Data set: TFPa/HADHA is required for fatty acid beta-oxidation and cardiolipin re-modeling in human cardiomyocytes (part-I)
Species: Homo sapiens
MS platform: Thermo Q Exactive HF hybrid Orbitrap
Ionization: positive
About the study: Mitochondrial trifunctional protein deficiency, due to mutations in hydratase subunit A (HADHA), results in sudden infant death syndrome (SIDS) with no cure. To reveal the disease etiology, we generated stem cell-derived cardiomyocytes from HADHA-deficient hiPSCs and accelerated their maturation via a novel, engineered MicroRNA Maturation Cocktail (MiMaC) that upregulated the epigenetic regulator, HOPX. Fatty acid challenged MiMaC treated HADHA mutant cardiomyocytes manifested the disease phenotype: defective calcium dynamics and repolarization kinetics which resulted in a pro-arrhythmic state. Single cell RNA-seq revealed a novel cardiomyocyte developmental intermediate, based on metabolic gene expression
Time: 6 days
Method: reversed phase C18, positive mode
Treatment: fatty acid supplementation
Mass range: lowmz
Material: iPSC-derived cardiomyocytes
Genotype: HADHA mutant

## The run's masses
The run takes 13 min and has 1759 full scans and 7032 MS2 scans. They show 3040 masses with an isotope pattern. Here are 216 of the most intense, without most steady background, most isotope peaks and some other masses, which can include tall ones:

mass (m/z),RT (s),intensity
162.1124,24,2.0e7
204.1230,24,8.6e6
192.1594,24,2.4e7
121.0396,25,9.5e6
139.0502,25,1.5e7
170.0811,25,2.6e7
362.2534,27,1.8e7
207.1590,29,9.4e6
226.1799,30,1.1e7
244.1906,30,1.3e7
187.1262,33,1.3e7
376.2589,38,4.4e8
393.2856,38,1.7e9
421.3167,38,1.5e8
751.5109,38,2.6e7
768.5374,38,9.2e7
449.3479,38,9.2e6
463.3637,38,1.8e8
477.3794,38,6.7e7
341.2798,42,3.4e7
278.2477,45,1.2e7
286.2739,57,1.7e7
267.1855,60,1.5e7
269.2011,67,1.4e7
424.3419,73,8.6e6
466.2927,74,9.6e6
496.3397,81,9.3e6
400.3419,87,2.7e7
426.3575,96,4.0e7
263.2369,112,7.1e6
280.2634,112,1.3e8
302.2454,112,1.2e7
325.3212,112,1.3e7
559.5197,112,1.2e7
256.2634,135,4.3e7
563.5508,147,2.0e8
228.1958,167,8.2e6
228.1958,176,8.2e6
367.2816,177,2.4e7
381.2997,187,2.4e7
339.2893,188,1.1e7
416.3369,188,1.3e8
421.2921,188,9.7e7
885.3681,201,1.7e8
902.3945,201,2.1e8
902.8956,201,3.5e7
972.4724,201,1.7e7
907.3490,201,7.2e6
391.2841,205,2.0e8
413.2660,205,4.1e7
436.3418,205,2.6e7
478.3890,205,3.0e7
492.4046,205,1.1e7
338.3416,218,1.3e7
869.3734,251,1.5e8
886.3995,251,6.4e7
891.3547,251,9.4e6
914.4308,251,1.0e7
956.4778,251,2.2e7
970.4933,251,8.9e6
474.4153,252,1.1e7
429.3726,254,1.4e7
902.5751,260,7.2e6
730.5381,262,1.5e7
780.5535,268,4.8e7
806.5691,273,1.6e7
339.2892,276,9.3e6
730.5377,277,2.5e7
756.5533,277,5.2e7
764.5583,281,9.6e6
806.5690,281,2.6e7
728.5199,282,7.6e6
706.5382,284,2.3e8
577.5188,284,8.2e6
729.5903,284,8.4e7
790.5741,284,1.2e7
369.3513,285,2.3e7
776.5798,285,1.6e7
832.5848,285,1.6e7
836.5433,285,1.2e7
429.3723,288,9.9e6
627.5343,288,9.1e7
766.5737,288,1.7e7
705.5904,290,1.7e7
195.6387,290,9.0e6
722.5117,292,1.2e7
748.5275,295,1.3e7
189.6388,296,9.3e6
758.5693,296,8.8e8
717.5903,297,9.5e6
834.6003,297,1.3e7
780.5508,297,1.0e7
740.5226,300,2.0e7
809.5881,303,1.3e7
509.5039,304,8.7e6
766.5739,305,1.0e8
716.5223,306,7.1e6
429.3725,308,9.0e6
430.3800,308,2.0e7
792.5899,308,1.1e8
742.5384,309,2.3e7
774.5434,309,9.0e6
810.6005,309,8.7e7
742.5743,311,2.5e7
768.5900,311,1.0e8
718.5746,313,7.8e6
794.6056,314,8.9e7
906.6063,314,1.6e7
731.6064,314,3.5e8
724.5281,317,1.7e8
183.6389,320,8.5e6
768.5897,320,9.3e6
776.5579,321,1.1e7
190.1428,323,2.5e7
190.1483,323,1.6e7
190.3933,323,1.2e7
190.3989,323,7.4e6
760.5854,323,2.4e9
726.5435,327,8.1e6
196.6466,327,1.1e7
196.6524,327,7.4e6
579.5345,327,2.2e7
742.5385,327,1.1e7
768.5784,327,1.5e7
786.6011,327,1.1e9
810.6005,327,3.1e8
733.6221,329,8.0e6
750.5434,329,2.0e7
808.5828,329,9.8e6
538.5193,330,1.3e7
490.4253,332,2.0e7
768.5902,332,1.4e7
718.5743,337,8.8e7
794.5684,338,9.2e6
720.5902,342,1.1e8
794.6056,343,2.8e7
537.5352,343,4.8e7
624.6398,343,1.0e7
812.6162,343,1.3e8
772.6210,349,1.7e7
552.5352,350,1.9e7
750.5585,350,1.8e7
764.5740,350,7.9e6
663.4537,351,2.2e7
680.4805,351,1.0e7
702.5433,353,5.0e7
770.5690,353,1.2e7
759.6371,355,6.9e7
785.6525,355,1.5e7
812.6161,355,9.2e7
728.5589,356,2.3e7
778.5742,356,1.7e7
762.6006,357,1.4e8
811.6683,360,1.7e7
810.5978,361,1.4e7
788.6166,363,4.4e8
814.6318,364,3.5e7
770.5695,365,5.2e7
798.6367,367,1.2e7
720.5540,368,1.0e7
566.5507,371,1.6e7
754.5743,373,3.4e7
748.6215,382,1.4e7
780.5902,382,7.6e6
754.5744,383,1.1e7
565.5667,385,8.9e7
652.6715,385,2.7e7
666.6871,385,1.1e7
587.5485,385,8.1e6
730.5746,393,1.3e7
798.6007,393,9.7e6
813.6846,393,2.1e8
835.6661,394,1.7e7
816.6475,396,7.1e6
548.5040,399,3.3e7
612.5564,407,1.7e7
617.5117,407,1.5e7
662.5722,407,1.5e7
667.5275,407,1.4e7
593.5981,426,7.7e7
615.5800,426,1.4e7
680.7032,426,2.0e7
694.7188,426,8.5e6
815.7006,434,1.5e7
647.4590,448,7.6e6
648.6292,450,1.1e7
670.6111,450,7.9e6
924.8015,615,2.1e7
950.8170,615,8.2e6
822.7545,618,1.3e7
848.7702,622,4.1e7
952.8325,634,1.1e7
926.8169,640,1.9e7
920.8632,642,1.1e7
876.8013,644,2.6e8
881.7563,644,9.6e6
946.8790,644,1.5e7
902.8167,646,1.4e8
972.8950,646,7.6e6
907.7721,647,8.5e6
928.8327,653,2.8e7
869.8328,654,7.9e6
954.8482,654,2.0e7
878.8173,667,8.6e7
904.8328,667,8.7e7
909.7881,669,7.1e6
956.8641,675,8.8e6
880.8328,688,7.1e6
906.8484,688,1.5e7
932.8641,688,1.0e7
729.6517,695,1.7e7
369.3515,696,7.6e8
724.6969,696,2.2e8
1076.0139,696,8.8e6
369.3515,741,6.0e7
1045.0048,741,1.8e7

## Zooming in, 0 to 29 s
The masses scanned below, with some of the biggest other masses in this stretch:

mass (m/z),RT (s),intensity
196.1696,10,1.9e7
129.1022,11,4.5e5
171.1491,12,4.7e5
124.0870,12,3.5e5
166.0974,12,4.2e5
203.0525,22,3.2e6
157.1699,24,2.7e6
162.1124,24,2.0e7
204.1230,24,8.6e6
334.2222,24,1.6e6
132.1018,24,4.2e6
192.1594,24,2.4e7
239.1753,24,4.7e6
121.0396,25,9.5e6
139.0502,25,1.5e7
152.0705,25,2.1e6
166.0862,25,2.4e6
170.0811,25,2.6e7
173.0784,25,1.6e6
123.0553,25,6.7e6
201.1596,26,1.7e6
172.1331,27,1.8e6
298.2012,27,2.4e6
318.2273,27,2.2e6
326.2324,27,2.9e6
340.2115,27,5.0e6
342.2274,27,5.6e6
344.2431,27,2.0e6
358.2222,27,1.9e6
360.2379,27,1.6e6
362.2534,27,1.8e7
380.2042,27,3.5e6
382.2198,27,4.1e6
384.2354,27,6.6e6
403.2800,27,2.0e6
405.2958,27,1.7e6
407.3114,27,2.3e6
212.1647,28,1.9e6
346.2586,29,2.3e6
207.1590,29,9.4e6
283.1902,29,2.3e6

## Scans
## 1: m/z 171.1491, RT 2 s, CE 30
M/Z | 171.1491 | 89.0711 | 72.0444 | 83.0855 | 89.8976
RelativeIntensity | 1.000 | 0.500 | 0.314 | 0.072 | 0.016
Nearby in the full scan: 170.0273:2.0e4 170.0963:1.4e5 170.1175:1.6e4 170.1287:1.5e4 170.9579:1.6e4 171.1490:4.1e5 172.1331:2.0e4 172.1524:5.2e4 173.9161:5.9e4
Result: Likely formula C9H18N2O ([M+H]+, ion C9H19N2O+). Estimated probability 0.90.
Assigned peaks:
171.1491 C9H19N2O+ (precursor)
89.0711 C3H9N2O+ (loss of C6H10)
83.0855 C6H11+ (loss of C3H8N2O)
72.0444 C3H6NO+ (loss of C6H13N)
Candidates for C9H18N2O [M+H]+, with the chance of each:
3-Cyclohexyl-1,1-dimethylurea, CN(C)C(=O)NC1CCCCC1, p=0.23
none of these, p=0.77

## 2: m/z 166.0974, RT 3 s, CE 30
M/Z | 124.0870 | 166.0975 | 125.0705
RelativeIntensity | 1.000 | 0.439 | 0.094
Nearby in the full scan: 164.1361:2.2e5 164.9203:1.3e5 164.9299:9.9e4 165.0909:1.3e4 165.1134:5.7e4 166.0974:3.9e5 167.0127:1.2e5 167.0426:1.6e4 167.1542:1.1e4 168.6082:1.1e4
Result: Likely formula C8H11N3O ([M+H]+, ion C8H12N3O+). Estimated probability 0.99. Class: Organonitrogen compounds.
Assigned peaks:
166.0975 C8H12N3O+ (precursor)
125.0705 C6H9N2O+ (loss of C2H3N)
124.0870 C6H10N3+ (loss of C2H2O)
Candidates for C8H11N3O [M+H]+, with the chance of each:
N-(2,5-dimethylpyrimidin-4-yl)acetamide, CC(=O)Nc1nc(C)ncc1C (in silico), p=0.08
N-(2,6-dimethylpyrimidin-4-yl)acetamide, CC(=O)Nc1cc(C)nc(C)n1 (in silico), p=0.06
N-(4,6-dimethylpyrimidin-2-yl)acetamide, CC(=O)Nc1nc(C)cc(C)n1, p=0.06
none of these, p=0.80

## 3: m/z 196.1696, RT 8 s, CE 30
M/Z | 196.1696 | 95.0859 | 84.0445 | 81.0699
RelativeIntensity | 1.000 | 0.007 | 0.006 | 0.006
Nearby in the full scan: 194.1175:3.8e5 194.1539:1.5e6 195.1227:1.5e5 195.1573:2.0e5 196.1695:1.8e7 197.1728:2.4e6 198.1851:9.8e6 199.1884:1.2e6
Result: Ion formula C12H22NO+; adduct and structure open. Estimated probability 1.00.
Assigned peaks:
196.1696 C12H22NO+ (precursor)
95.0859 C7H11+
84.0445 C4H6NO+
81.0699 C6H9+

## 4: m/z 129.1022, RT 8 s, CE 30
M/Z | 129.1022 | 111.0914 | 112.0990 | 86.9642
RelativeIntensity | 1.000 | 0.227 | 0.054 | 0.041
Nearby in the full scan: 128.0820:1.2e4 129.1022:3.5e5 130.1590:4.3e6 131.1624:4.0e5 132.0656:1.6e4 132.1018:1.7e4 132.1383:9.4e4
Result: Ion formula C6H13N2O+; adduct and structure open. Estimated probability 0.99.
Assigned peaks:
129.1022 C6H13N2O+ (precursor)
111.0914 C6H11N2+ (loss of H2O)

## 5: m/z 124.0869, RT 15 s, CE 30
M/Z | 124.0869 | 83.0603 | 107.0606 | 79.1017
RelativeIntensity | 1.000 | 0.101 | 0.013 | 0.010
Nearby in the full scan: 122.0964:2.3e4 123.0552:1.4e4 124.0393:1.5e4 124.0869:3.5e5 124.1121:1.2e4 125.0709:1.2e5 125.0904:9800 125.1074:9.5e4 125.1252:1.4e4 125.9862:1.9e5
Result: Ion formula C6H10N3+; adduct and structure open. Estimated probability 1.00.
Assigned peaks:
124.0869 C6H10N3+ (precursor)
107.0606 C6H7N2+ (loss of NH3)
83.0603 C4H7N2+ (loss of C2H3N)

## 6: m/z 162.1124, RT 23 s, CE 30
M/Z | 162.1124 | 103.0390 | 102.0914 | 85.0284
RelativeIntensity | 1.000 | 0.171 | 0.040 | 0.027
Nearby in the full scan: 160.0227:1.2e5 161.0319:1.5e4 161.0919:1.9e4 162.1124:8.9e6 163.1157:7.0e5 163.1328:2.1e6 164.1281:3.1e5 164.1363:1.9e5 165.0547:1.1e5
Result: Ion formula C7H16NO3+; adduct and structure open. Estimated probability 1.00. Class: Organonitrogen compounds.
Assigned peaks:
162.1124 C7H16NO3+ (precursor)
103.0390 C4H7O3+ (loss of C3H9N)
102.0914 C5H12NO+ (loss of C2H4O2)
85.0284 C4H5O2+

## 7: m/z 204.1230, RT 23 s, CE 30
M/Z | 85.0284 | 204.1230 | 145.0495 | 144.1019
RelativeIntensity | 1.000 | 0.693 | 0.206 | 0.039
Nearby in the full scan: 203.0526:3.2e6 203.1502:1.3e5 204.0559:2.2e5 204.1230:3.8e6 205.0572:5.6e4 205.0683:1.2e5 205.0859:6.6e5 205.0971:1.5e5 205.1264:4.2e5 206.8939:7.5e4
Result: Ion formula C9H18NO4+; adduct and structure open. Estimated probability 1.00. Class: Carboxylic acids and derivatives.
Assigned peaks:
204.1230 C9H18NO4+ (precursor)
145.0495 C6H9O4+ (loss of C3H9N)
85.0284 C4H5O2+

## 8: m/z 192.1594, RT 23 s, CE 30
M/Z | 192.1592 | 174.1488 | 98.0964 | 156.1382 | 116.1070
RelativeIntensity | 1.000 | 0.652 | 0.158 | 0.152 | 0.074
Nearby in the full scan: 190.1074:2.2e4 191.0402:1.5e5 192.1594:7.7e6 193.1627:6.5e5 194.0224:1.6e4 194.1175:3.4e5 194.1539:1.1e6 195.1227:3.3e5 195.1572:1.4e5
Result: Level 2: Triisopropanolamine | C9H21NO3 | [M+H]+ | CC(O)CN(CC(C)O)CC(C)O.
Assigned peaks:
192.1592 C9H22NO3+ (precursor)
174.1488 C9H20NO2+ (loss of H2O)
156.1382 C9H18NO+ (loss of 2 H2O)
116.1070 C6H14NO+ (loss of C3H8O2)
98.0964 C6H12N+

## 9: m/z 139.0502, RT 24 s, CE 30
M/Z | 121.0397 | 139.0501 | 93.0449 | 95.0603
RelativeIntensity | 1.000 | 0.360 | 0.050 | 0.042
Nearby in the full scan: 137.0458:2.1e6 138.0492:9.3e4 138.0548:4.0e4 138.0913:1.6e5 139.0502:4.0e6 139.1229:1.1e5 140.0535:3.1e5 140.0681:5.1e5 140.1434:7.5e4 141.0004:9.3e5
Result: [M+H]+ of C6H6N2O2, probably Urocanic acid, O=C(O)C=Cc1cnc[nH]1. Estimated probability 0.81. Class: Azoles.
Assigned peaks:
139.0501 C6H7N2O2+ (precursor)
121.0397 C6H5N2O+ (loss of H2O)
95.0603 C5H7N2+ (loss of CO2)
93.0449 C5H5N2+ (loss of CH2O2)
Candidates for C6H6N2O2 [M+H]+, with the chance of each:
Urocanic acid, O=C(O)C=Cc1cnc[nH]1, p=0.81
none of these, p=0.19

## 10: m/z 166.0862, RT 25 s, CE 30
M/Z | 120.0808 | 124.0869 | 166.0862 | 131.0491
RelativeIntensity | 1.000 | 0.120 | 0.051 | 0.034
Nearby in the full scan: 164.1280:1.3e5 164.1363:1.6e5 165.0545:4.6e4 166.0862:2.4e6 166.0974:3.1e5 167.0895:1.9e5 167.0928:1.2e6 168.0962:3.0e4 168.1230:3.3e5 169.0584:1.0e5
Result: C9H11NO2, seen as [M+H]+. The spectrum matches Phenylalanine, NC(Cc1ccccc1)C(=O)O (MSI level 2). Belongs to Organic acids and derivatives > Carboxylic acids and derivatives.
Assigned peaks:
166.0862 C9H12NO2+ (precursor)
131.0491 C9H7O+ (loss of H2O + NH3)
120.0808 C8H10N+ (loss of CH2O2)

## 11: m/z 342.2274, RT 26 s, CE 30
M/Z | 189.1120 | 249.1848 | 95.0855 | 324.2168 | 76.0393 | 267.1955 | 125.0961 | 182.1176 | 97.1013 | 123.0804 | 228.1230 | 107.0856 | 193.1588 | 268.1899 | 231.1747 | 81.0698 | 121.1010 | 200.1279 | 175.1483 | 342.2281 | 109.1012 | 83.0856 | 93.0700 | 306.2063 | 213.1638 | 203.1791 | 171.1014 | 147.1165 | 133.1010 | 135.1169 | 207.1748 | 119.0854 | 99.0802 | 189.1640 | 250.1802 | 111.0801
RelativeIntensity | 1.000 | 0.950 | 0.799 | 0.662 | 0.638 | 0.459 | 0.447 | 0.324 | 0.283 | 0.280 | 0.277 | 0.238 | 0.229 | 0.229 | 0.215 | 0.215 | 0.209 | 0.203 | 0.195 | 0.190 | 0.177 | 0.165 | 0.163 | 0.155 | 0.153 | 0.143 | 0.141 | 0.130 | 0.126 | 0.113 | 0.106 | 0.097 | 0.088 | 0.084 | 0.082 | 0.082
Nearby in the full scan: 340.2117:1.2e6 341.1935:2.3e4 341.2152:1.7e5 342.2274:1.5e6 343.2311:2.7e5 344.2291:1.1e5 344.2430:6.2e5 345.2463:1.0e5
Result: A weak lead: FA 16:2;O2 amide of glycine, C18H31NO5, [M+H]+. Estimated probability 0.54.
Assigned peaks:
342.2281 C18H32NO5+ (precursor)
324.2168 C18H30NO4+ (loss of H2O)
306.2063 C18H28NO3+ (loss of 2 H2O)
268.1899 C15H26NO3+ (loss of C3H6O2)
267.1955 C16H27O3+ (loss of C2H5NO2)
250.1802 C15H24NO2+ (loss of C3H8O3)
249.1848 C16H25O2+ (loss of C2H7NO3)
231.1747 C16H23O+
228.1230 C11H18NO4+
213.1638 C16H21+
207.1748 C14H23O+
203.1791 C15H23+
200.1279 C10H18NO3+
193.1588 C13H21O+
189.1640 C14H21+
189.1120 C9H17O4+
182.1176 C10H16NO2+
175.1483 C13H19+
171.1014 C9H15O3+
147.1165 C11H15+
135.1169 C10H15+
133.1010 C10H13+
125.0961 C8H13O+
123.0804 C8H11O+
121.1010 C9H13+
119.0854 C9H11+
111.0801 C7H11O+
109.1012 C8H13+
107.0856 C8H11+
99.0802 C6H11O+
97.1013 C7H13+
95.0855 C7H11+
93.0700 C7H9+
83.0856 C6H11+
81.0698 C6H9+
76.0393 C2H6NO2+

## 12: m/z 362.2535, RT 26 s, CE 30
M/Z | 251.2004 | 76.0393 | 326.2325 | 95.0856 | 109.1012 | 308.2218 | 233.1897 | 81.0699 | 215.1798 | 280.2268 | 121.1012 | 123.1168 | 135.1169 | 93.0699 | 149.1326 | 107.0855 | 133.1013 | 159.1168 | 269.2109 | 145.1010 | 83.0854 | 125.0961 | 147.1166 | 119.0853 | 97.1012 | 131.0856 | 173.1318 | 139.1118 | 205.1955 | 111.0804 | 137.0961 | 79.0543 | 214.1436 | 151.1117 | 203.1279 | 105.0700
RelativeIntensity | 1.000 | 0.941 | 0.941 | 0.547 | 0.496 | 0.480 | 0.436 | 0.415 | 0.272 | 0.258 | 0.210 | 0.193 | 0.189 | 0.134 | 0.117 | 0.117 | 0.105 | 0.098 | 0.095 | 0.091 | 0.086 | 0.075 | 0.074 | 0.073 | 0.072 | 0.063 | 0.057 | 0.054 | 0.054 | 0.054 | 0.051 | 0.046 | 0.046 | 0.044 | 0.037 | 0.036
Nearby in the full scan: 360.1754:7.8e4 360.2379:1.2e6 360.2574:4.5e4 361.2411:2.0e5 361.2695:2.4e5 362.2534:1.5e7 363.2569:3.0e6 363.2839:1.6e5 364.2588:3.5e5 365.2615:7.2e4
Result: Ion formula C18H36NO6+; adduct and structure open. Estimated probability 1.00. Class: Carboxylic acids and derivatives.
Assigned peaks:
326.2325 C18H32NO4+ (loss of 2 H2O)
308.2218 C18H30NO3+ (loss of 3 H2O)
280.2268 C17H30NO2+
269.2109 C16H29O3+ (loss of C2H7NO3)
251.2004 C16H27O2+
233.1897 C16H25O+
215.1798 C16H23+
214.1436 C11H20NO3+
205.1955 C15H25+
173.1318 C13H17+
159.1168 C12H15+
151.1117 C10H15O+
149.1326 C11H17+
147.1166 C11H15+
145.1010 C11H13+
139.1118 C9H15O+
137.0961 C9H13O+
135.1169 C10H15+
133.1013 C10H13+
131.0856 C10H11+
125.0961 C8H13O+
123.1168 C9H15+
121.1012 C9H13+
119.0853 C9H11+
111.0804 C7H11O+
109.1012 C8H13+
107.0855 C8H11+
97.1012 C7H13+
95.0856 C7H11+
93.0699 C7H9+
83.0854 C6H11+
81.0699 C6H9+
79.0543 C6H7+
76.0393 C2H6NO2+

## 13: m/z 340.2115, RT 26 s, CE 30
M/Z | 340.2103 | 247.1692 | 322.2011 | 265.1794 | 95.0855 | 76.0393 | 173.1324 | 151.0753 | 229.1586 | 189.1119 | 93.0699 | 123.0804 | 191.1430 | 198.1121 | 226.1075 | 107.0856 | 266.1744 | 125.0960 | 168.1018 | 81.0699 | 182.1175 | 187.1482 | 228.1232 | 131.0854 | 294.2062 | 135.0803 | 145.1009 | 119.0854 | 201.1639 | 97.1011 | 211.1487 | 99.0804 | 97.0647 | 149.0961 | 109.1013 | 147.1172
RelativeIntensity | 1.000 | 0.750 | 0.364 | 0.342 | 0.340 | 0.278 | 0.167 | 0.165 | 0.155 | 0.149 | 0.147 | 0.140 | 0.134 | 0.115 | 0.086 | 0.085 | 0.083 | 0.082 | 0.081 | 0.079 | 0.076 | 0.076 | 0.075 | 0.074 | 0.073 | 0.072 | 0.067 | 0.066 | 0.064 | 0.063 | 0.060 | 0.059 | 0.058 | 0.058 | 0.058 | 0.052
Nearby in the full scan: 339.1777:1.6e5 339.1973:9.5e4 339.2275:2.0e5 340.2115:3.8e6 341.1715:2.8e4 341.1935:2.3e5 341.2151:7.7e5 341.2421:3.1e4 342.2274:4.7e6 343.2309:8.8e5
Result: Ion formula C18H30NO5+; adduct and structure open. Estimated probability 0.93.
Assigned peaks:
340.2103 C18H30NO5+ (precursor)
322.2011 C18H28NO4+ (loss of H2O)
294.2062 C17H28NO3+ (loss of CH2O2)
266.1744 C15H24NO3+ (loss of C3H6O2)
265.1794 C16H25O3+ (loss of C2H5NO2)
247.1692 C16H23O2+ (loss of C2H7NO3)
229.1586 C16H21O+
228.1232 C11H18NO4+
226.1075 C11H16NO4+
211.1487 C16H19+
201.1639 C15H21+
198.1121 C10H16NO3+
191.1430 C13H19O+
189.1119 C9H17O4+
187.1482 C14H19+
182.1175 C10H16NO2+
173.1324 C13H17+
168.1018 C9H14NO2+
151.0753 C9H11O2+
149.0961 C10H13O+
147.1172 C11H15+
145.1009 C11H13+
135.0803 C9H11O+
131.0854 C10H11+
125.0960 C8H13O+
123.0804 C8H11O+
119.0854 C9H11+
109.1013 C8H13+
107.0856 C8H11+
99.0804 C6H11O+
97.1011 C7H13+
97.0647 C6H9O+
95.0855 C7H11+
93.0699 C7H9+
81.0699 C6H9+
76.0393 C2H6NO2+

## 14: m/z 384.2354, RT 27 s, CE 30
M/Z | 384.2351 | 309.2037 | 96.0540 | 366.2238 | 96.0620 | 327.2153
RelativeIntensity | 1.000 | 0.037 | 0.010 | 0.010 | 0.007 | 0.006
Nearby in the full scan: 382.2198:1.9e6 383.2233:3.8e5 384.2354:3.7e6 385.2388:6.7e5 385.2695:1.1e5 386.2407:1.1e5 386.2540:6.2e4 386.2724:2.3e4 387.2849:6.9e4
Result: Elutes with scan 12, and together they fit one molecule, C18H35NO6, as [M+H]+ there and [M+Na]+ here. The ion is then C18H35NNaO6+.
Assigned peaks:
384.2351 C18H35NNaO6+ (precursor)
309.2037 C16H30NaO4+ (loss of C2H5NO2)

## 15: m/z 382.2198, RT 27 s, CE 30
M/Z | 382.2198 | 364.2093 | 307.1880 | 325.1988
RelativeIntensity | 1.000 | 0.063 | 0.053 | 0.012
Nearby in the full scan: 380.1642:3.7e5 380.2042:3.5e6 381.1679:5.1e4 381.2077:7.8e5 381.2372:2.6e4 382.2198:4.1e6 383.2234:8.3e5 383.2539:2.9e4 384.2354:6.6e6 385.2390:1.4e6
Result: Ion formula C18H33NNaO6+; adduct and structure open. Estimated probability 0.98.
Assigned peaks:
382.2198 C18H33NNaO6+ (precursor)
364.2093 C18H31NNaO5+ (loss of H2O)
325.1988 C16H30NaO5+ (loss of C2H3NO)
307.1880 C16H28NaO4+ (loss of C2H5NO2)

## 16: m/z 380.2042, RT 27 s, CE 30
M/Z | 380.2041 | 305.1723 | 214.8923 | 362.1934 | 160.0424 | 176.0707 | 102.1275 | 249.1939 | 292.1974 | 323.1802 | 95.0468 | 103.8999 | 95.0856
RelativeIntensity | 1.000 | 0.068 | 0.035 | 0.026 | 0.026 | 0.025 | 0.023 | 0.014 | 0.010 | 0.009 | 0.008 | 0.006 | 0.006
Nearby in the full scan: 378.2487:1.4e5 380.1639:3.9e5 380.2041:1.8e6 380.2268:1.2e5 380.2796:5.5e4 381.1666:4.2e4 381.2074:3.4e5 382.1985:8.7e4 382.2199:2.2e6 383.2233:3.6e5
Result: Neutral losses: H2O to 362.1934, C2H5NO2 to 305.1723. Low-mass fragments fit 102.1275 C6H16N+, 95.0856 C7H11+.

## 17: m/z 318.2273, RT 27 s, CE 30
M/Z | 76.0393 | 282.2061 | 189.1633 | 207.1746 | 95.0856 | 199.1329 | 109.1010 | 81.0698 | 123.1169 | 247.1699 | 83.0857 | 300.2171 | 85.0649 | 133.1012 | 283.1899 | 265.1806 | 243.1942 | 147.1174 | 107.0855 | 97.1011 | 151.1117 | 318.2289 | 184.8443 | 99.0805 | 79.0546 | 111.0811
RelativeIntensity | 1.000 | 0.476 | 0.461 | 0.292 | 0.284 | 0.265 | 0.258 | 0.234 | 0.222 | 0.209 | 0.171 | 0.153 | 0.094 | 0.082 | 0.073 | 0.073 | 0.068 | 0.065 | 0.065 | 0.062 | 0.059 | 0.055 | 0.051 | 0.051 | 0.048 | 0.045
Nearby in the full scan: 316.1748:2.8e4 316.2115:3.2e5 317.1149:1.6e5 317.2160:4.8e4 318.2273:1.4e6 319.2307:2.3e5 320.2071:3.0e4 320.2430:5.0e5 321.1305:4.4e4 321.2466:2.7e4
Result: Likely formula C16H31NO5 ([M+H]+, ion C16H32NO5+). Estimated probability 0.94. Class: Carboxylic acids and derivatives.
Assigned peaks:
318.2289 C16H32NO5+ (precursor)
300.2171 C16H30NO4+ (loss of H2O)
283.1899 C16H27O4+ (loss of H2O + NH3)
282.2061 C16H28NO3+ (loss of 2 H2O)
265.1806 C16H25O3+ (loss of 2 H2O + NH3)
247.1699 C16H23O2+
207.1746 C14H23O+
199.1329 C11H19O3+
189.1633 C14H21+
151.1117 C10H15O+
147.1174 C11H15+
133.1012 C10H13+
123.1169 C9H15+
111.0811 C7H11O+
109.1010 C8H13+
107.0855 C8H11+
99.0805 C6H11O+
97.1011 C7H13+
95.0856 C7H11+
85.0649 C5H9O+
83.0857 C6H11+
81.0698 C6H9+
79.0546 C6H7+
76.0393 C2H6NO2+

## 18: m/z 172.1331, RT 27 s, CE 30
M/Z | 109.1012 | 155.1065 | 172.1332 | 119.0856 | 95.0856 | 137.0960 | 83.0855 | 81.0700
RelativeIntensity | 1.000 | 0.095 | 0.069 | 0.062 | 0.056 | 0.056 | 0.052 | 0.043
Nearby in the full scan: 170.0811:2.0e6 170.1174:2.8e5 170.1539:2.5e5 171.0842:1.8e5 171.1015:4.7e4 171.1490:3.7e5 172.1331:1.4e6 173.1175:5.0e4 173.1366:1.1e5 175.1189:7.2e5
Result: Likely formula C9H14O2 ([M+NH4]+, ion C9H18NO2+). Estimated probability 0.83.
Assigned peaks:
172.1332 C9H18NO2+ (precursor)
155.1065 C9H15O2+ (loss of NH3)
137.0960 C9H13O+ (loss of H2O + NH3)
119.0856 C9H11+ (loss of 2 H2O + NH3)
109.1012 C8H13+ (loss of CH5NO2)
95.0856 C7H11+ (loss of C2H7NO2)
83.0855 C6H11+ (loss of C3H7NO2)
81.0700 C6H9+ (loss of C3H9NO2)

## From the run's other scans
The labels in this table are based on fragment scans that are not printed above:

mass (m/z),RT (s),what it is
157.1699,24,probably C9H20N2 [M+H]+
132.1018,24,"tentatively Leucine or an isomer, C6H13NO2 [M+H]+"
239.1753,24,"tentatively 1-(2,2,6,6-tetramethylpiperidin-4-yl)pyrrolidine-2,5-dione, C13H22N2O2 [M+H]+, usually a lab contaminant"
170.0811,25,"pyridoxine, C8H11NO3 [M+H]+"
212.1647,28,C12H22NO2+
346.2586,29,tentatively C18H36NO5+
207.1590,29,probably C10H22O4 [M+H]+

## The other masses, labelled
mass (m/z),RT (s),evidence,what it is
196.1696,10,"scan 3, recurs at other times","C12H22NO+ (perhaps background, or a peak's tail)"
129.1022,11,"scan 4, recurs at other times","C6H13N2O+ (perhaps background, or a peak's tail)"
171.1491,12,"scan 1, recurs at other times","probably C9H18N2O [M+H]+ (perhaps background, or a peak's tail)"
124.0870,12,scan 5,C6H10N3+
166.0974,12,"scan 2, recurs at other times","probably C8H11N3O [M+H]+ (perhaps background, or a peak's tail)"
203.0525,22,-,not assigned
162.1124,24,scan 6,C7H16NO3+
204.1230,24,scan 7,C9H18NO4+
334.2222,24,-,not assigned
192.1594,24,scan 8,"putatively Triisopropanolamine, C9H21NO3 [M+H]+, usually a lab contaminant"
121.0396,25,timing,probably [M+H-H2O]+ of the molecule that gives 139.0502 (likely Urocanic acid)
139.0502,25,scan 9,"likely Urocanic acid, C6H6N2O2 [M+H]+"
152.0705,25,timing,probably [M+H-H2O]+ of the molecule that gives 170.0811 (pyridoxine)
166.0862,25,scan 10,"putatively Phenylalanine, C9H11NO2 [M+H]+"
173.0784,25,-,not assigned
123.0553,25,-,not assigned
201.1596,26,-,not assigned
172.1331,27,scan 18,probably C9H14O2 [M+NH4]+
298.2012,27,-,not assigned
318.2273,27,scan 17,probably C16H31NO5 [M+H]+
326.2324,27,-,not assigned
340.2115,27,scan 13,C18H30NO5+
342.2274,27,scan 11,"tentatively FA 16:2;O2 amide of glycine, C18H31NO5 [M+H]+"
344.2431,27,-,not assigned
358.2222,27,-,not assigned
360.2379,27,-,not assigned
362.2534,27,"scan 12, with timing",probably [M+H]+ of the molecule that gives 384.2354 (C18H35NO6)
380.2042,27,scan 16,not assigned
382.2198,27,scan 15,C18H33NNaO6+
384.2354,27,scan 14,probably C18H35NO6 [M+Na]+
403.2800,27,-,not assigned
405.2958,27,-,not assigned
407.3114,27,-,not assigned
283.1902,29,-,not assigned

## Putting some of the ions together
- At 25 s, 2 masses probably come from one molecule, likely Urocanic acid (C6H6N2O2): 139.0502 [M+H]+ and 121.0396 [M+H-H2O]+.
- At 25 s, 2 masses probably come from one molecule, pyridoxine (C8H11NO3): 170.0811 [M+H]+ and 152.0705 [M+H-H2O]+.
- At 27 s, 2 masses probably come from one molecule, C18H35NO6: 384.2354 [M+Na]+ and 362.2534 [M+H]+.